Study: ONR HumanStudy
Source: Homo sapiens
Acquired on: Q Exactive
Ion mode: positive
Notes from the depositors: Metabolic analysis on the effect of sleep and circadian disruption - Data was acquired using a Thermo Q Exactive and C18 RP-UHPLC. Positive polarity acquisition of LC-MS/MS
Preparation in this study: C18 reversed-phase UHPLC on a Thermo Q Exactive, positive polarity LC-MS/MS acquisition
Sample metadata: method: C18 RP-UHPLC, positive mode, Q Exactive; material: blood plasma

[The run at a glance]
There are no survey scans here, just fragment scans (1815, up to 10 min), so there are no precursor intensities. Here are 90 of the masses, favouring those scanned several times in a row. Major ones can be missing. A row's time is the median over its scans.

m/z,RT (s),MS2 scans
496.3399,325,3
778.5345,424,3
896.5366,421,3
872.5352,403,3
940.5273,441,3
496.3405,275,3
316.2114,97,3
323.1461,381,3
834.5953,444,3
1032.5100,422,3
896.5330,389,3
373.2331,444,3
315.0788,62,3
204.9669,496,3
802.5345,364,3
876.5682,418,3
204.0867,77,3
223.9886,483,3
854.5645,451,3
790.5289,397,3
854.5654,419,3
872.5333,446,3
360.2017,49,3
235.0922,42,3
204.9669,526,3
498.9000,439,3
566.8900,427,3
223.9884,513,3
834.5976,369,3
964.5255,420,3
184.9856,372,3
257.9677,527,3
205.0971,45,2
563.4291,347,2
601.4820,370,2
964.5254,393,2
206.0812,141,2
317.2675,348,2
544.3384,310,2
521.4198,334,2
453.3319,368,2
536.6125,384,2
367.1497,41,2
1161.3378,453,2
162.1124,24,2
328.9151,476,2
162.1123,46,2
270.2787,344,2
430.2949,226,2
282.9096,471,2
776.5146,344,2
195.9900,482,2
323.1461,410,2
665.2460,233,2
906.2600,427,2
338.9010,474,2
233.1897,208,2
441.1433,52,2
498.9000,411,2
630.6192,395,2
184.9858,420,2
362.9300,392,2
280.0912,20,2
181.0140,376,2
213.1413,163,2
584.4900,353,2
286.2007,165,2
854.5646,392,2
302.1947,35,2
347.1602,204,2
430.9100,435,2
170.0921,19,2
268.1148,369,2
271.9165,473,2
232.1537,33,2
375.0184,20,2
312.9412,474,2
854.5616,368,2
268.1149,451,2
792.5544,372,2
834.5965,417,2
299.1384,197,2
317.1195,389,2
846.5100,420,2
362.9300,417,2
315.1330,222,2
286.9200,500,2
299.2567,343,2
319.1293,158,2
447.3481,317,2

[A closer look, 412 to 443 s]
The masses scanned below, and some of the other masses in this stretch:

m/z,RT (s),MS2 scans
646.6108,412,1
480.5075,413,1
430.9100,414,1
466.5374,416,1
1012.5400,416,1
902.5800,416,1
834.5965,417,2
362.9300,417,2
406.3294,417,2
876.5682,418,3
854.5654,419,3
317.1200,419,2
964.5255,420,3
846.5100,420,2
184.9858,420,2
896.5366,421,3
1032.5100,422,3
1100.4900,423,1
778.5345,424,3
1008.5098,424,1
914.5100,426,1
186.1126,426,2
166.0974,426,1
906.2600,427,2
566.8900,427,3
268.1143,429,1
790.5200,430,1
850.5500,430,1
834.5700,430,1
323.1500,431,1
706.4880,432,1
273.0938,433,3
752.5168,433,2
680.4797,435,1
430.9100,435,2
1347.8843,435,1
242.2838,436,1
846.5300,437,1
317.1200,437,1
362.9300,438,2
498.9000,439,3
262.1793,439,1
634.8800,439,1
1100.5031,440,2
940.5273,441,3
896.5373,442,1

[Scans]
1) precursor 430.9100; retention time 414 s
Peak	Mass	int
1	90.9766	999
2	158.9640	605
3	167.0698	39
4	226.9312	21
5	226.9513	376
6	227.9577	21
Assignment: Likely salt cluster ion.

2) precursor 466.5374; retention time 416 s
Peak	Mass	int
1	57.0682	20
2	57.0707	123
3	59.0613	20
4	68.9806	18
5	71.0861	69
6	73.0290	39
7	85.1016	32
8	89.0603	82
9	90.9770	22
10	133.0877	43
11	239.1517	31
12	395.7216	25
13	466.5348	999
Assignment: Ion formula probably C32H68N+. A better scan would help confirm this.

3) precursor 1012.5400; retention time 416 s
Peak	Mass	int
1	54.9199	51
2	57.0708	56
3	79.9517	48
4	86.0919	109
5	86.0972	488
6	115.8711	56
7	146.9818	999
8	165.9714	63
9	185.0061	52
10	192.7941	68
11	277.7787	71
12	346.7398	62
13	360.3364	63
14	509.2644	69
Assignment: Fragments with one fitting formula: 86.0972 C5H12N+, 57.0708 C4H9+. Formula: undetermined. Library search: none.

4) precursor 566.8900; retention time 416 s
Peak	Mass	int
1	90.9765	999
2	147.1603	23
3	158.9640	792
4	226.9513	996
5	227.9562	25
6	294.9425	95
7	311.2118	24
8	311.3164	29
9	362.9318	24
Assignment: Likely salt cluster ion.

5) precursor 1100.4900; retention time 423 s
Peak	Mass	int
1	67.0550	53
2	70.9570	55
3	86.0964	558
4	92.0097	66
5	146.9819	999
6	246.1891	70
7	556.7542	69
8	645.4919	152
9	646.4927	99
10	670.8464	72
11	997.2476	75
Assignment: Fragments with one fitting formula: 86.0964 C5H12N+, 67.0550 C5H7+. Formula: undetermined. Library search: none.

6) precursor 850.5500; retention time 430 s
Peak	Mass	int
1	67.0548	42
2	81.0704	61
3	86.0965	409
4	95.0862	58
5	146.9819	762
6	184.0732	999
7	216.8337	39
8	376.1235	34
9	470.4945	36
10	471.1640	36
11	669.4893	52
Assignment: Fragments with one fitting formula: 95.0862 C7H11+, 86.0965 C5H12N+, 81.0704 C6H9+. Formula: undetermined. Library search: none.

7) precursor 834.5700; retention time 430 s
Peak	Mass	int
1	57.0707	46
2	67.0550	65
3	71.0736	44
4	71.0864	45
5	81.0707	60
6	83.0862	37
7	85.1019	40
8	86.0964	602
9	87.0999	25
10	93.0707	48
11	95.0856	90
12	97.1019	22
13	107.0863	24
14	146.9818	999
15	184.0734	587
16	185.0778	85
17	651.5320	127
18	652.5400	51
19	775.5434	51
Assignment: Fragments with one fitting formula: 95.0856 C7H11+, 86.0964 C5H12N+, 81.0707 C6H9+, 67.0550 C5H7+. Formula: undetermined. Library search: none.

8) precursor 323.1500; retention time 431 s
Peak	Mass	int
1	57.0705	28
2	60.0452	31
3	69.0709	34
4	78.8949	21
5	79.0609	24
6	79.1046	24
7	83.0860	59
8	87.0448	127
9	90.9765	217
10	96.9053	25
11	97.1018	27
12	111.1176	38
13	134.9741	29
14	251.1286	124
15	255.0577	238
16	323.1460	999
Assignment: Fragments with one fitting formula: 111.1176 C8H15+, 97.1018 C7H13+, 87.0448 C4H7O2+, 83.0860 C6H11+, 60.0452 C2H6NO+, 57.0705 C4H9+. Formula: undetermined. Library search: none.

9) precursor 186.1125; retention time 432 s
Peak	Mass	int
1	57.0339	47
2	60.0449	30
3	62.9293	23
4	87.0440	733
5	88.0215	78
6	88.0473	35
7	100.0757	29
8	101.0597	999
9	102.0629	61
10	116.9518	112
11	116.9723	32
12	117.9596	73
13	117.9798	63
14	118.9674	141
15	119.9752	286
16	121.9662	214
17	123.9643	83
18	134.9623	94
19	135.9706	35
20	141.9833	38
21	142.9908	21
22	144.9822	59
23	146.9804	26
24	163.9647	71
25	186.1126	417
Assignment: Ion formula probably C9H16NO3+.
Annotated peaks: 57.0339 = C3H5O+ | 87.0440 = C4H7O2+ loss of C5H9NO | 101.0597 = C5H9O2+ loss of C4H7NO | 186.1126 = precursor

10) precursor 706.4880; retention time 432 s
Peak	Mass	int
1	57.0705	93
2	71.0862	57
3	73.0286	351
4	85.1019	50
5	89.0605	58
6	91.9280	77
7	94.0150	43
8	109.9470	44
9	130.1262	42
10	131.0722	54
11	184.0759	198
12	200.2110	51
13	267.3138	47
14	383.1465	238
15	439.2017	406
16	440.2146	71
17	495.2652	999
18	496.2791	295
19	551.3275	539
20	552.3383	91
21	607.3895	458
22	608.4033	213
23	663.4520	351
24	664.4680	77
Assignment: Fragments with one fitting formula: 89.0605 C4H9O2+, 85.1019 C6H13+, 73.0286 C3H5O2+, 71.0862 C5H11+, 57.0705 C4H9+. Formula: undetermined. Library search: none.

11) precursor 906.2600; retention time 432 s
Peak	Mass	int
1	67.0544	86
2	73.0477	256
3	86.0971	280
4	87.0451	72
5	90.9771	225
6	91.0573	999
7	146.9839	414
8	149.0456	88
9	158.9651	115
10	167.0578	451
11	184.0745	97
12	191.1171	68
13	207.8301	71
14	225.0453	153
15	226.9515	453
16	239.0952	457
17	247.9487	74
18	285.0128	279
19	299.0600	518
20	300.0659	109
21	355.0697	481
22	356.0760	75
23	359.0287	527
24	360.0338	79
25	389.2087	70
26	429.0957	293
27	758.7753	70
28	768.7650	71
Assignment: Likely siloxane background ion.

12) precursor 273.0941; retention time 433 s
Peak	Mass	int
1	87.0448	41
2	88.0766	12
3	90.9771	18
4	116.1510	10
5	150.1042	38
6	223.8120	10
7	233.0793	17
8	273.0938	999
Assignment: Fragments with one fitting formula: 87.0448 C4H7O2+. Formula: undetermined. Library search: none.

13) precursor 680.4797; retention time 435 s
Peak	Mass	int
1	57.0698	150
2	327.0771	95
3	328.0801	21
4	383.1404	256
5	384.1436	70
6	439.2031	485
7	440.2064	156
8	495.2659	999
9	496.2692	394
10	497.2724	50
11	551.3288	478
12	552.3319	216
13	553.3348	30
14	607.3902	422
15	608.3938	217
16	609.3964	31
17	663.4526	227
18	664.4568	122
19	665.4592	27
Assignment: [M+NH4]+ of C42H63O4P, probably Tris(2,4-di-tert-butylphenyl)phosphate, CC(C)(C)c1ccc(OP(=O)(Oc2ccc(C(C)(C)C)cc2C(C)(C)C)Oc2ccc(C(C)(C)C)cc2C(C)(C)C)c(C(C)(C)C)c1. Likely class: Organic phosphoric acids and derivatives.
Candidates for C42H63O4P [M+NH4]+, with the chance of each: Tris(2,4-di-tert-butylphenyl)phosphate, CC(C)(C)c1ccc(OP(=O)(Oc2ccc(C(C)(C)C)cc2C(C)(C)C)Oc2ccc(C(C)(C)C)cc2C(C)(C)C)c(C(C)(C)C)c1: 86% | none of these: 14%
Annotated peaks: 57.0698 = C4H9+ (*C(C)(C)C) | 327.0771 = C18H16O4P+ | 383.1404 = C22H24O4P+ | 439.2031 = C26H32O4P+ | 495.2659 = C30H40O4P+ | 551.3288 = C34H48O4P+ | 607.3902 = C38H56O4P+ loss of C4H11N | 663.4526 = C42H64O4P+ loss of NH3

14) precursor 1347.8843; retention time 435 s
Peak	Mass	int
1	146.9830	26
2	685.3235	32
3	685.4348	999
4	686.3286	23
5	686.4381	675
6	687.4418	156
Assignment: Comes out with scan 13, and the two masses fit one molecule, C42H63O4P, as [M+NH4]+ there and [2M+Na]+ here. The ion is then C84H126NaO8P2+.

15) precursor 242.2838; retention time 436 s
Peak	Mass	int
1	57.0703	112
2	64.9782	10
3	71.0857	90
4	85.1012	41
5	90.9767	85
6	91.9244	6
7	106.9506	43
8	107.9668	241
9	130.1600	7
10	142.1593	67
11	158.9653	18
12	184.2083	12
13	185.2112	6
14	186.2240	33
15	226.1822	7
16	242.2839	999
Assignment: The ion is C16H36N+.

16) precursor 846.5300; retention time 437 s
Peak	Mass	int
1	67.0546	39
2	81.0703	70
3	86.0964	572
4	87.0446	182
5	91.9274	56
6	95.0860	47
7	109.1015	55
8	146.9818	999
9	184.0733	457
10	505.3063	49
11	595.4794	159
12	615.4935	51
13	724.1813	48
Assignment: Fragments with one fitting formula: 109.1015 C8H13+, 87.0446 C4H7O2+, 86.0964 C5H12N+, 81.0703 C6H9+. Formula: undetermined. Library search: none.

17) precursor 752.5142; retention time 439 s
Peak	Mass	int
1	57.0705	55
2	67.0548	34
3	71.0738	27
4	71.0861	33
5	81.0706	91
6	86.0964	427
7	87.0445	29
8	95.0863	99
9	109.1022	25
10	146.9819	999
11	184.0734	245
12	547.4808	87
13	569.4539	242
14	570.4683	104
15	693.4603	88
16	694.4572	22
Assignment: Tentatively the lipid PC 32:2 (C40H76NO8P, [M+Na]+).
Annotated peaks: 57.0705 = C4H9+ | 81.0706 = C6H9+ | 86.0964 = C5H12N+ | 95.0863 = C7H11+ | 146.9819 = C2H5NaO4P+

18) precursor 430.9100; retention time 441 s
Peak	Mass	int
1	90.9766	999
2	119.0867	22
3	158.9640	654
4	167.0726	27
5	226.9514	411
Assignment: Likely salt cluster ion.

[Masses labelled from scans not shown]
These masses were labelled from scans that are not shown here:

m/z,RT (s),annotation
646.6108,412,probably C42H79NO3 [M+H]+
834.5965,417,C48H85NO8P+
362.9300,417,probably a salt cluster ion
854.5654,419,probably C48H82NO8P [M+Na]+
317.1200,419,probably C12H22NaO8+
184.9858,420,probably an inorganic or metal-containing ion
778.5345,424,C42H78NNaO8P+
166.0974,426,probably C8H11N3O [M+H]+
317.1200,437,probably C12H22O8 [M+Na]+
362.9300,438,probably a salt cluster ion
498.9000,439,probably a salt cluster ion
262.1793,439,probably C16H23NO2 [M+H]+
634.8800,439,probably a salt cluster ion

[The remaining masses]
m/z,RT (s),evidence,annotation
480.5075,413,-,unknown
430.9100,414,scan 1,probably a salt cluster ion
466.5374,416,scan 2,tentatively C32H68N+
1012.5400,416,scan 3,unknown
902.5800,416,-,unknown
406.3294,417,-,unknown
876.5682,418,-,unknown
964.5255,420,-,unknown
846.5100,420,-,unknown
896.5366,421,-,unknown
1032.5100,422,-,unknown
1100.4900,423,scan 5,unknown
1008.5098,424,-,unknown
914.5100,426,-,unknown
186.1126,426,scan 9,tentatively C9H16NO3+
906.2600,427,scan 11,probably a siloxane background ion
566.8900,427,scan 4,probably a salt cluster ion
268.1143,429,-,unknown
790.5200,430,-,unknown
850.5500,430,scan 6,unknown
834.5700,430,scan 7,unknown
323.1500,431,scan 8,unknown
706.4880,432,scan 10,unknown
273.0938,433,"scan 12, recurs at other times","unknown (perhaps background, or a peak's tail)"
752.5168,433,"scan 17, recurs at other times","tentatively PC 32:2, C40H76NO8P [M+Na]+ (perhaps background, or a peak's tail)"
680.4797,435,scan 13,"likely Tris(2,4-di-tert-butylphenyl)phosphate, C42H63O4P [M+NH4]+, usually a lab contaminant"
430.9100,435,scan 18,probably a salt cluster ion
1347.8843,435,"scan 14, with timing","probably [2M+Na]+ of the molecule that gives 680.4797 (likely Tris(2,4-di-tert-butylphenyl)phosphate), usually a lab contaminant"
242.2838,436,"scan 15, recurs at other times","probably C16H36N+ (perhaps background, or a peak's tail)"
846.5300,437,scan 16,unknown
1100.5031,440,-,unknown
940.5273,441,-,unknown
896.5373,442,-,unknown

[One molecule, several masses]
- At 435 s, 2 masses probably come from one molecule, likely Tris(2,4-di-tert-butylphenyl)phosphate (C42H63O4P), usually a lab contaminant: 680.4797 [M+NH4]+ and 1347.8843 [2M+Na]+.